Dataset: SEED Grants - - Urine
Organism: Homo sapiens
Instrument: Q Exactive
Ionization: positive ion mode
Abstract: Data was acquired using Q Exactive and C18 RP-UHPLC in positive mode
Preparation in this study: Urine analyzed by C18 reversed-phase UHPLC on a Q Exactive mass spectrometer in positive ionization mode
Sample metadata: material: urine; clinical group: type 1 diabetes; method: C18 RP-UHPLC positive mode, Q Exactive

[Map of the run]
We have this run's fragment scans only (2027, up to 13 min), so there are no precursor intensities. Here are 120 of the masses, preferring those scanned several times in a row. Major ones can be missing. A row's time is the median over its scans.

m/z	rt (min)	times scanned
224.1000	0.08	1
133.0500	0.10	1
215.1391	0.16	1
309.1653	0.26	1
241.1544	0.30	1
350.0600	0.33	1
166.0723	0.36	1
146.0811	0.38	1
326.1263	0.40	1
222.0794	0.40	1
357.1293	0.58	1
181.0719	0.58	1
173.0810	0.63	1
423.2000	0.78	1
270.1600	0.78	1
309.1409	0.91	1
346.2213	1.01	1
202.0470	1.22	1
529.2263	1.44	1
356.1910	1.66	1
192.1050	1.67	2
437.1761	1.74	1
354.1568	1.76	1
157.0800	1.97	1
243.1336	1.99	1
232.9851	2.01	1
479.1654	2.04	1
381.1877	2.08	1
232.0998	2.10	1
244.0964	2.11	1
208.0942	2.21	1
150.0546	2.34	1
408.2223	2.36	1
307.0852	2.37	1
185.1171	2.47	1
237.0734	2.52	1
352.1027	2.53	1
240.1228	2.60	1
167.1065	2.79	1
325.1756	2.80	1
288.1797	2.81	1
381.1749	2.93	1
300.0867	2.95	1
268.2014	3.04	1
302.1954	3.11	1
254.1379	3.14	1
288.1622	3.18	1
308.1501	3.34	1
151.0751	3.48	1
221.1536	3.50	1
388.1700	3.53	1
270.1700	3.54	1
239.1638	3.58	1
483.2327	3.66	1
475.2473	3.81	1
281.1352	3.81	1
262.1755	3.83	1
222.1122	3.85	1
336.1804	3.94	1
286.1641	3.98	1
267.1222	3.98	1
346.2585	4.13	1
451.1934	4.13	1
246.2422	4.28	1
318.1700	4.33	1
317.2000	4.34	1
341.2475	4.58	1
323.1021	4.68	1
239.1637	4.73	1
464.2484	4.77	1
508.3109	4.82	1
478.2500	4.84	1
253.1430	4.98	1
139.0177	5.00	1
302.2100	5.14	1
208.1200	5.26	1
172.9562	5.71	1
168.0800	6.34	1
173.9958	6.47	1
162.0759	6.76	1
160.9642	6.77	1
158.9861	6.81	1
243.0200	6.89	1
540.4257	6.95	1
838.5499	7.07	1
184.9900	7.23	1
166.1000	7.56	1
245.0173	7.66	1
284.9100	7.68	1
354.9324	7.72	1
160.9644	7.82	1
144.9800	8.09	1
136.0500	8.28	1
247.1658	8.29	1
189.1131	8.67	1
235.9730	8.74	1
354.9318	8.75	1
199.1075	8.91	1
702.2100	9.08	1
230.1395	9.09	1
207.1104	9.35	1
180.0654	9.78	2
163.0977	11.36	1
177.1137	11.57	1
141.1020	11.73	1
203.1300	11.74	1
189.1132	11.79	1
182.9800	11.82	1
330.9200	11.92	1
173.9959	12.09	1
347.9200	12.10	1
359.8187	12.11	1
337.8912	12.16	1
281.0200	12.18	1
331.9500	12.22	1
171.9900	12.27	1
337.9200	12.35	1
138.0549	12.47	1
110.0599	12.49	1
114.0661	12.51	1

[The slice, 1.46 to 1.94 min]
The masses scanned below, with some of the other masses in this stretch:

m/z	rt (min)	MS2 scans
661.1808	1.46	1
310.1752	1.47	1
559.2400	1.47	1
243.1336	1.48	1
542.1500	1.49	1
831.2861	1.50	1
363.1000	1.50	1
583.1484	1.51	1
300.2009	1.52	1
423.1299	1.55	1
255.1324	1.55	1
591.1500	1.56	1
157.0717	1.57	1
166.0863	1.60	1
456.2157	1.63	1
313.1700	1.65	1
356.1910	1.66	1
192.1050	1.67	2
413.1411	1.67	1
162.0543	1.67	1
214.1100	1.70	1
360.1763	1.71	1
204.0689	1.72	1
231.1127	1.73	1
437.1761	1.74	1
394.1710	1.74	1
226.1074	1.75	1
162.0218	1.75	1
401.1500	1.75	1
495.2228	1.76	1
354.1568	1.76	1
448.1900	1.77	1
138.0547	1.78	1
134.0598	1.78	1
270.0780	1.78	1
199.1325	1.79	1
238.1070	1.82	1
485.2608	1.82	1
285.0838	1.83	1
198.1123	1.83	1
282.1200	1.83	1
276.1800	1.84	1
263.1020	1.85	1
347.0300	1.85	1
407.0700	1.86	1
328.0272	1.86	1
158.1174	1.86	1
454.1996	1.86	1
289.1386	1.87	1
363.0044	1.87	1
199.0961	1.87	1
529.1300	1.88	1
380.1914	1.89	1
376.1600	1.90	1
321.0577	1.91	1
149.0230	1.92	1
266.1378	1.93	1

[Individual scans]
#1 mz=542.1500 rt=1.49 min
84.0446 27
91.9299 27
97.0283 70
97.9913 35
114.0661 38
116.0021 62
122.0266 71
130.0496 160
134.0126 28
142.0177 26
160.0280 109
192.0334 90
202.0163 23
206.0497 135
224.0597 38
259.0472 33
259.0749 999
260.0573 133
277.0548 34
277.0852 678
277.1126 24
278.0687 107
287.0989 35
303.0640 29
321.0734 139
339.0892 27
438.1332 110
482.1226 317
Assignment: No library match. Formula: undetermined. By mass alone: 130.0496 C5H8NO3+, 97.0283 C5H5O2+.

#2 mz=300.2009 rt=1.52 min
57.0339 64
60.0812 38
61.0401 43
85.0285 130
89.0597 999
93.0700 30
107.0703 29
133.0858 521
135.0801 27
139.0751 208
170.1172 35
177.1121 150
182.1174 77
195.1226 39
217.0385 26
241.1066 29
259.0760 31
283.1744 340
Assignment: Likely Hexaethylene glycol, OCCOCCOCCOCCOCCOCCO (C12H26O7, [M+NH4]+). (p = 0.73). Likely class: Organooxygen compounds.
Annotated peaks: 57.0339 = C3H5O+; 85.0285 = C4H5O2+; 89.0597 = C4H9O2+ (piece *CCOCCO); 133.0858 = C6H13O3+ (piece *CCOCCOCCO); 139.0751 = C8H11O2+; 182.1174 = C10H16NO2+; 283.1744 = C12H27O7+
Possible structures for C12H26O7 [M+NH4]+ (probability): 73% Hexaethylene glycol, OCCOCCOCCOCCOCCOCCO; 27% other

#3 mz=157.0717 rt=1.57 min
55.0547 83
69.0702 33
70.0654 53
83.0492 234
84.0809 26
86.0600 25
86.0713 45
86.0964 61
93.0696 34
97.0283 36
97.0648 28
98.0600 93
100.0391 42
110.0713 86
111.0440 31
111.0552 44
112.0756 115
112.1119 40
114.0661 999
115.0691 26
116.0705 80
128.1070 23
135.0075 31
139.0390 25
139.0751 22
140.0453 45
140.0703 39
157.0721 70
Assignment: The ion is C5H9N4O2+. (p = 1.00).
Annotated peaks: 70.0654 = C4H8N+; 86.0713 = C3H8N3+; 100.0391 = C4H6NO2+; 114.0661 = C4H8N3O+; 140.0453 = C5H6N3O2+; 157.0721 = C5H9N4O2+ precursor

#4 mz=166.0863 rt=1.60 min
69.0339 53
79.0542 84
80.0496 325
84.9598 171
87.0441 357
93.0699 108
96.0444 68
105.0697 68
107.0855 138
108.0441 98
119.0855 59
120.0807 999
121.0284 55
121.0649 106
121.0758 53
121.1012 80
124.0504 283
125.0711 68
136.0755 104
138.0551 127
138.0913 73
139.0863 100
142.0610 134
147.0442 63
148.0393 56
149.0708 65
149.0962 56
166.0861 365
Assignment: The ion is C9H12NO2+. (p = 1.00).
Annotated peaks: 69.0339 = C4H5O+; 79.0542 = C6H7+; 80.0496 = C5H6N+; 87.0441 = C4H7O2+; 93.0699 = C7H9+; 96.0444 = C5H6NO+; 105.0697 = C8H9+; 107.0855 = C8H11+; 108.0441 = C6H6NO+; 120.0807 = C8H10N+; 121.0284 = C7H5O2+; 121.0649 = C8H9O+; 136.0755 = C8H10NO+; 138.0551 = C7H8NO2+; 138.0913 = C8H12NO+; 166.0861 = C9H12NO2+ precursor

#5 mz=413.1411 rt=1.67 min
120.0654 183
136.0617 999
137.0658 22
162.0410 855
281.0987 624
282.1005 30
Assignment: Level 2: N6-Threonylcarbamoyladenosine | C15H20N6O8 | [M+H]+ | CC(O)C(NC(=O)Nc1ncnc2c1ncn2C1OC(CO)C(O)C1O)C(=O)O. Belongs to Purine nucleosides.
Annotated peaks: 120.0654 = C4H10NO3+ (piece *NC(C(=O)O)C(C)O); 136.0617 = C5H6N5+ protonated adenine; 162.0410 = C6H4N5O+; 281.0987 = C10H13N6O4+ (piece *n1cnc2c(NC(=O)NC(C(=O)O)C(C)O)ncnc21)

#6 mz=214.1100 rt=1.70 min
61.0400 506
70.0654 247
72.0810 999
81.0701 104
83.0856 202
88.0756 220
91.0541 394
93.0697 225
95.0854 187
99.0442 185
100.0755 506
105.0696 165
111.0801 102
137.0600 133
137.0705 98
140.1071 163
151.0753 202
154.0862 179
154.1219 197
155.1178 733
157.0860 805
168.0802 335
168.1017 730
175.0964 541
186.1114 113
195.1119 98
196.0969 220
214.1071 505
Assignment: C10H16NO4+; most likely C10H15NO4 as [M+H]+. No structure assigned. (p = 0.73).
Annotated peaks: 70.0654 = C4H8N+; 72.0810 = C4H10N+; 81.0701 = C6H9+; 83.0856 = C6H11+; 88.0756 = C4H10NO+; 91.0541 = C7H7+; 93.0697 = C7H9+; 95.0854 = C7H11+; 99.0442 = C5H7O2+; 100.0755 = C5H10NO+; 105.0696 = C8H9+; 111.0801 = C7H11O+; 137.0600 = C8H9O2+; 140.1071 = C8H14NO+; 151.0753 = C9H11O2+; 154.0862 = C8H12NO2+; 157.0860 = C8H13O3+; 168.1017 = C9H14NO2+; 175.0964 = C8H15O4+; 186.1114 = C9H16NO3+; 196.0969 = C10H14NO3+; 214.1071 = C10H16NO4+ precursor

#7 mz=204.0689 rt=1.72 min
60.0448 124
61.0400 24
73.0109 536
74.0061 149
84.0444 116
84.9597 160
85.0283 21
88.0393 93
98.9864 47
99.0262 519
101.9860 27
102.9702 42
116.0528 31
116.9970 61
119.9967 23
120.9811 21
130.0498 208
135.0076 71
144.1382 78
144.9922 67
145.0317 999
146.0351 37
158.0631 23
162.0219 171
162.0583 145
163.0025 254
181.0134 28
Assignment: The ion is C8H14NO3S+. (p = 0.97). Likely class: Carboxylic acids and derivatives.
Annotated peaks: 60.0448 = C2H6NO+; 73.0109 = C3H5S+; 74.0061 = C2H4NS+; 84.0444 = C4H6NO+; 88.0393 = C3H6NO2+; 99.0262 = C5H7S+; 130.0498 = C5H8NO3+; 145.0317 = C6H9O2S+; 162.0219 = C5H8NO3S+; 162.0583 = C6H12NO2S+

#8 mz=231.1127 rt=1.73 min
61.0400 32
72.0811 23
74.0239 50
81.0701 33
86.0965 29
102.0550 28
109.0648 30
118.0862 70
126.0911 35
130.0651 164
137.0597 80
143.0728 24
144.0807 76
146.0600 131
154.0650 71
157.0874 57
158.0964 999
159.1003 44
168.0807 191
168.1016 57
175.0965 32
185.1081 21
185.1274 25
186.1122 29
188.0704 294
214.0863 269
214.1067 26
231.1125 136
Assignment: Tetrahydroharman-3-carboxylic acid, C13H14N2O2, [M+H]+, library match (level 2). SMILES CC1NC(C(=O)O)Cc2c1[nH]c1ccccc21. Belongs to Harmala alkaloids.
Annotated peaks: 74.0239 = C2H4NO2+; 102.0550 = C4H8NO2+; 130.0651 = C9H8N+ indolylmethyl (quinolinium); 144.0807 = C10H10N+; 146.0600 = C9H8NO+; 154.0650 = C11H8N+; 158.0964 = C11H12N+; 168.0807 = C12H10N+; 185.1081 = C12H13N2+; 188.0704 = C11H10NO2+; 214.0863 = C13H12NO2+; 231.1125 = C13H15N2O2+ precursor

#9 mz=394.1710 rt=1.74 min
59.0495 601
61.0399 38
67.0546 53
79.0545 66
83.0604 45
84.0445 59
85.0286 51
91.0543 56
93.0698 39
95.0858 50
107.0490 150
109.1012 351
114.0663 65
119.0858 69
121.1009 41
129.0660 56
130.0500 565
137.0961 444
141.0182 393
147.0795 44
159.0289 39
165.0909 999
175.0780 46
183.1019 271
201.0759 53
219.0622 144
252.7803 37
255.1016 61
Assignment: The ion is C16H28NO10+. (p = 1.00).
Annotated peaks: 59.0495 = C3H7O+; 67.0546 = C5H7+; 79.0545 = C6H7+; 85.0286 = C4H5O2+; 91.0543 = C7H7+; 95.0858 = C7H11+; 107.0490 = C7H7O+; 109.1012 = C8H13+; 119.0858 = C9H11+; 121.1009 = C9H13+; 137.0961 = C9H13O+; 141.0182 = C6H5O4+; 147.0795 = C10H11O+; 165.0909 = C10H13O2+; 183.1019 = C10H15O3+; 201.0759 = C9H13O5+

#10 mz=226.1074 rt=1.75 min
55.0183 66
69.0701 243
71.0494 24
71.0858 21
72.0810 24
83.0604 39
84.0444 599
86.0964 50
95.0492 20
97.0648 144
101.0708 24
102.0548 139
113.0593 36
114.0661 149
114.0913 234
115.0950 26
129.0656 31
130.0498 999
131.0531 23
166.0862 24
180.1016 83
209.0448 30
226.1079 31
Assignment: The ion is C11H16NO4+. (p = 0.99). Likely class: Carboxylic acids and derivatives.
Annotated peaks: 55.0183 = C3H3O+; 69.0701 = C5H9+; 84.0444 = C4H6NO+; 86.0964 = C5H12N+; 97.0648 = C6H9O+; 102.0548 = C4H8NO2+; 114.0913 = C6H12NO+; 130.0498 = C5H8NO3+; 180.1016 = C10H14NO2+; 226.1079 = C11H16NO4+ precursor

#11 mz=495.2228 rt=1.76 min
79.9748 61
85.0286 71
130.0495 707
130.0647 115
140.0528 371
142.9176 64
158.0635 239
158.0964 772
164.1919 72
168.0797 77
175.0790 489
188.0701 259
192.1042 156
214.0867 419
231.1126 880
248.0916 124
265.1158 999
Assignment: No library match. Formula: undetermined. By mass alone: 158.0964 C11H12N+, 130.0647 C9H8N+, 130.0495 C5H8NO3+, 85.0286 C4H5O2+.

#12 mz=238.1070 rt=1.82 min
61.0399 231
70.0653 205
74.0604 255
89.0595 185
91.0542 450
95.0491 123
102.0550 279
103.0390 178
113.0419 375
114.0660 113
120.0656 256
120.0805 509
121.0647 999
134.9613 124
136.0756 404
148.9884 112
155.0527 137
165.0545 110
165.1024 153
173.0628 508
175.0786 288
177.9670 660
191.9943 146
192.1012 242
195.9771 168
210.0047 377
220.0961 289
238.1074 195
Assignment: C12H16NO4+; most likely C12H15NO4 as [M+H]+. No structure assigned. (p = 0.95).
Annotated peaks: 70.0653 = C4H8N+; 74.0604 = C3H8NO+; 89.0595 = C4H9O2+; 91.0542 = C7H7+; 95.0491 = C6H7O+; 102.0550 = C4H8NO2+; 103.0390 = C4H7O3+; 120.0656 = C4H10NO3+; 120.0805 = C8H10N+; 121.0647 = C8H9O+; 136.0756 = C8H10NO+; 165.0545 = C9H9O3+; 192.1012 = C11H14NO2+; 220.0961 = C12H14NO3+; 238.1074 = C12H16NO4+ precursor
Possible structures for C12H15NO4 [M+H]+ (probability): 20% phenylacetylthreonine, CC(O)C(NC(=O)Cc1ccccc1)C(=O)O; 80% other

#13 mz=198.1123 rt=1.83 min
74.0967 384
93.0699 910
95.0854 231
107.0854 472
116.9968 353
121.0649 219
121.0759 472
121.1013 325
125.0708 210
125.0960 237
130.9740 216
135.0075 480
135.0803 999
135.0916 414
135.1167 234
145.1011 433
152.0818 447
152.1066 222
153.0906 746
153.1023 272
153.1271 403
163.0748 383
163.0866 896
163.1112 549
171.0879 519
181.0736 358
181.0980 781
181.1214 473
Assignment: The ion is C10H16NO3+. (p = 0.97).
Annotated peaks: 93.0699 = C7H9+; 95.0854 = C7H11+; 107.0854 = C8H11+; 121.0649 = C8H9O+; 121.1013 = C9H13+; 125.0960 = C8H13O+; 135.0803 = C9H11O+; 152.1066 = C9H14NO+; 153.0906 = C9H13O2+; 163.0748 = C10H11O2+

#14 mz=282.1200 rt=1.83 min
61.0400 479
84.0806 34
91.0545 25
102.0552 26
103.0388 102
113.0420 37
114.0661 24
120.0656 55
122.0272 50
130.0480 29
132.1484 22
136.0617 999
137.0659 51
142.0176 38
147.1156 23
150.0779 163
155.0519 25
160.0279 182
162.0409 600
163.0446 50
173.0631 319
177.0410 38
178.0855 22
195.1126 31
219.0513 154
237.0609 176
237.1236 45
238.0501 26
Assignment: Best ion formula, uncertain: C11H16N5O4+. (p = 0.68).
Annotated peaks: 103.0388 = C4H7O3+; 120.0656 = C4H10NO3+; 136.0617 = C5H6N5+; 150.0779 = C6H8N5+; 162.0409 = C6H4N5O+; 219.0513 = C9H7N4O3+; 237.0609 = C9H9N4O4+

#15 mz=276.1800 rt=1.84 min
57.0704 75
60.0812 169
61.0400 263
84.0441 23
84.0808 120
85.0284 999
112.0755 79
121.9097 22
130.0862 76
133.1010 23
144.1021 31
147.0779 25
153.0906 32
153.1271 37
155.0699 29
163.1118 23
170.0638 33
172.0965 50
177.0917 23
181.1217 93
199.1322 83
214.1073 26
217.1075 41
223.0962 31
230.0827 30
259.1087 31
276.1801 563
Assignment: Level 3: CAR 6:0;O | C13H25NO5 | [M+H]+.
Annotated peaks: 57.0704 = C4H9+; 60.0812 = C3H10N+; 84.0808 = C5H10N+; 85.0284 = C4H5O2+; 112.0755 = C6H10NO+; 130.0862 = C6H12NO2+; 172.0965 = C8H14NO3+; 181.1217 = C11H17O2+; 199.1322 = C11H19O3+; 217.1075 = C10H17O5+; 276.1801 = C13H26NO5+ precursor

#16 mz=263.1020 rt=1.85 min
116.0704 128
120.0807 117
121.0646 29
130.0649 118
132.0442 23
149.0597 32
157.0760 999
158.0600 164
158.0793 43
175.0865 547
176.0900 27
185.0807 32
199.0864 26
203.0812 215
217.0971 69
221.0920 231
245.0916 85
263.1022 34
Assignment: The ion is C13H15N2O4+. (p = 1.00). Likely class: Indoles and derivatives.
Annotated peaks: 116.0704 = C5H10NO2+; 120.0807 = C8H10N+; 130.0649 = C9H8N+; 157.0760 = C10H9N2+; 158.0600 = C10H8NO+; 175.0865 = C10H11N2O+; 203.0812 = C11H11N2O2+; 217.0971 = C12H13N2O2+; 221.0920 = C11H13N2O3+; 245.0916 = C13H13N2O3+; 263.1022 = C13H15N2O4+ precursor

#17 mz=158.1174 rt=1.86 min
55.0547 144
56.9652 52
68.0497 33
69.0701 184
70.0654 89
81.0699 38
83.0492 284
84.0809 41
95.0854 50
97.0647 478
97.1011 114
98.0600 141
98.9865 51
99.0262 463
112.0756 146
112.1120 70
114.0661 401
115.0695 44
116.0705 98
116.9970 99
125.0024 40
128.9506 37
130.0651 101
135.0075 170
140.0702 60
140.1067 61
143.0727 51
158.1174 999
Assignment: The ion is C8H16NO2+. (p = 0.94).
Annotated peaks: 55.0547 = C4H7+; 68.0497 = C4H6N+; 69.0701 = C5H9+; 70.0654 = C4H8N+; 81.0699 = C6H9+; 83.0492 = C5H7O+; 84.0809 = C5H10N+; 95.0854 = C7H11+; 97.0647 = C6H9O+; 97.1011 = C7H13+; 98.0600 = C5H8NO+; 112.0756 = C6H10NO+; 112.1120 = C7H14N+; 140.1067 = C8H14NO+; 158.1174 = C8H16NO2+ precursor

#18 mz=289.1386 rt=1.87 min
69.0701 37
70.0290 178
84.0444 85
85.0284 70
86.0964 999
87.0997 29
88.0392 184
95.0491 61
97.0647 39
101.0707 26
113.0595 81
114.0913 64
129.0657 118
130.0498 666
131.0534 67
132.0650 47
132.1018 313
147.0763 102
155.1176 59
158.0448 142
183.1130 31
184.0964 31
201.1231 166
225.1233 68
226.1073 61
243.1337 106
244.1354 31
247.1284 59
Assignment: C12H21N2O6+; most likely C12H20N2O6 as [M+H]+. No structure assigned. (p = 0.99). Likely class: Carboxylic acids and derivatives.
Annotated peaks: 70.0290 = C3H4NO+; 84.0444 = C4H6NO+; 85.0284 = C4H5O2+; 86.0964 = C5H12N+; 88.0392 = C3H6NO2+; 95.0491 = C6H7O+; 113.0595 = C6H9O2+; 114.0913 = C6H12NO+; 129.0657 = C5H9N2O2+; 130.0498 = C5H8NO3+; 132.0650 = C5H10NO3+; 132.1018 = C6H14NO2+; 147.0763 = C5H11N2O3+; 155.1176 = C8H15N2O+; 158.0448 = C6H8NO4+; 201.1231 = C9H17N2O3+; 225.1233 = C11H17N2O3+; 226.1073 = C11H16NO4+; 243.1337 = C11H19N2O4+; 247.1284 = C10H19N2O5+

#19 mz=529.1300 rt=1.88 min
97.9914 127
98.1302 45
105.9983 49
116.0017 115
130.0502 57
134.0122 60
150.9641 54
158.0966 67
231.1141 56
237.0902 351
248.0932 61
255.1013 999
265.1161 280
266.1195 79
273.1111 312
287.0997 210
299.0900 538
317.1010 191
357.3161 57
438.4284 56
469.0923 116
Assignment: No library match. Formula: undetermined. By mass alone: 158.0966 C11H12N+, 130.0502 C5H8NO3+.

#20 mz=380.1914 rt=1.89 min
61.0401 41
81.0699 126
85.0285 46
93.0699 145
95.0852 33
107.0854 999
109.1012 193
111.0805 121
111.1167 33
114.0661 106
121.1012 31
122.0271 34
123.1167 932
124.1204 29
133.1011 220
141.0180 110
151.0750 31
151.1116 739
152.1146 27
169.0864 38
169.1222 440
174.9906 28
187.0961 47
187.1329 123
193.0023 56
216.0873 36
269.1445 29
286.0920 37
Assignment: C16H30NO9+; most likely C16H26O9 as [M+NH4]+. No structure assigned. (p = 0.98).
Annotated peaks: 81.0699 = C6H9+; 85.0285 = C4H5O2+; 93.0699 = C7H9+; 107.0854 = C8H11+; 109.1012 = C8H13+; 111.0805 = C7H11O+; 123.1167 = C9H15+; 133.1011 = C10H13+; 141.0180 = C6H5O4+; 151.1116 = C10H15O+; 169.1222 = C10H17O2+; 187.0961 = C9H15O4+; 187.1329 = C10H19O3+

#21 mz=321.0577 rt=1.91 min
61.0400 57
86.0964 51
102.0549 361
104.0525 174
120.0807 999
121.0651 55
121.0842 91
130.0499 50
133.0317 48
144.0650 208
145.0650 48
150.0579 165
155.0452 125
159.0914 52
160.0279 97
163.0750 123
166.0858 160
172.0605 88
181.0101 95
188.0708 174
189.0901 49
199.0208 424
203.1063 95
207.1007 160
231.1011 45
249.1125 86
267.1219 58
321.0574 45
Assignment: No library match. Formula: undetermined. By mass alone: 155.0452 C6H7N2O3+, 144.0650 C6H10NO3+, 121.0651 C8H9O+, 120.0807 C8H10N+, 102.0549 C4H8NO2+, 86.0964 C5H12N+.

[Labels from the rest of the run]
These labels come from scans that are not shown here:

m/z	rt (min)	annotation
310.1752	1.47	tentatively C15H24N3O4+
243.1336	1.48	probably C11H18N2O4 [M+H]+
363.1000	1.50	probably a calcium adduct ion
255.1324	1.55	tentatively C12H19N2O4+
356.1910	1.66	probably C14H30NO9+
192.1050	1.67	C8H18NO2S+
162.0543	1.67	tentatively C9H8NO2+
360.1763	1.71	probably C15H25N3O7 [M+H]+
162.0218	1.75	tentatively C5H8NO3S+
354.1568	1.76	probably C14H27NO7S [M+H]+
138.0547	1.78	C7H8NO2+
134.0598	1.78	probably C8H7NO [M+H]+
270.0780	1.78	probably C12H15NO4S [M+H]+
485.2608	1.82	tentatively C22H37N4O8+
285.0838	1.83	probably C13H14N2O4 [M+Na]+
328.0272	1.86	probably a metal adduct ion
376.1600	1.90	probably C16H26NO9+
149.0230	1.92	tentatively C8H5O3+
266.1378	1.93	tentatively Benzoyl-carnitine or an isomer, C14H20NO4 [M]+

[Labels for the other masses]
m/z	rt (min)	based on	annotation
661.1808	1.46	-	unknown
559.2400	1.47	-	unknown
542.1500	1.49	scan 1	unknown
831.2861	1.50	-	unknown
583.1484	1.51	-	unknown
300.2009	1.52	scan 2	likely Hexaethylene glycol, C12H26O7 [M+NH4]+, usually a lab contaminant
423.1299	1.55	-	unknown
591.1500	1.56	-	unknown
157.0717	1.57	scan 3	C5H9N4O2+
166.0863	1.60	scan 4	C9H12NO2+
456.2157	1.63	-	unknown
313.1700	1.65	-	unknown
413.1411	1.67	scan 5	putatively N6-Threonylcarbamoyladenosine, C15H20N6O8 [M+H]+
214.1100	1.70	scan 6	probably C10H15NO4 [M+H]+
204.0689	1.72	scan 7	C8H14NO3S+
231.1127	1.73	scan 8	putatively Tetrahydroharman-3-carboxylic acid, C13H14N2O2 [M+H]+
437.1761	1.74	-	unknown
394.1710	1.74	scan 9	C16H28NO10+
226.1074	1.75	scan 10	C11H16NO4+
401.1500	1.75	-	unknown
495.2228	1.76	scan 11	unknown
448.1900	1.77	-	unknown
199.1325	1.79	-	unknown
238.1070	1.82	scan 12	probably C12H15NO4 [M+H]+
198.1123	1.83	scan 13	C10H16NO3+
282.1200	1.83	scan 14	tentatively C11H16N5O4+
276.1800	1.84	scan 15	CAR 6:0;O, C13H25NO5 [M+H]+
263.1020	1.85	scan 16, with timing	probably [M+H]+ of the molecule that gives 285.0838 (C13H14N2O4)
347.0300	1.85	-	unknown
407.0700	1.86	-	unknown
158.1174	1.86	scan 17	C8H16NO2+
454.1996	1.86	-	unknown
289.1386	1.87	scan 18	probably C12H20N2O6 [M+H]+
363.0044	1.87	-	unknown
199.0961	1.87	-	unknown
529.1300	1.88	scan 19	unknown
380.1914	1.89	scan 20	probably C16H26O9 [M+NH4]+
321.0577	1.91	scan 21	unknown

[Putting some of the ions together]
- At 1.83 min, 2 masses probably come from one molecule, C13H14N2O4: 285.0838 [M+Na]+ and 263.1020 [M+H]+.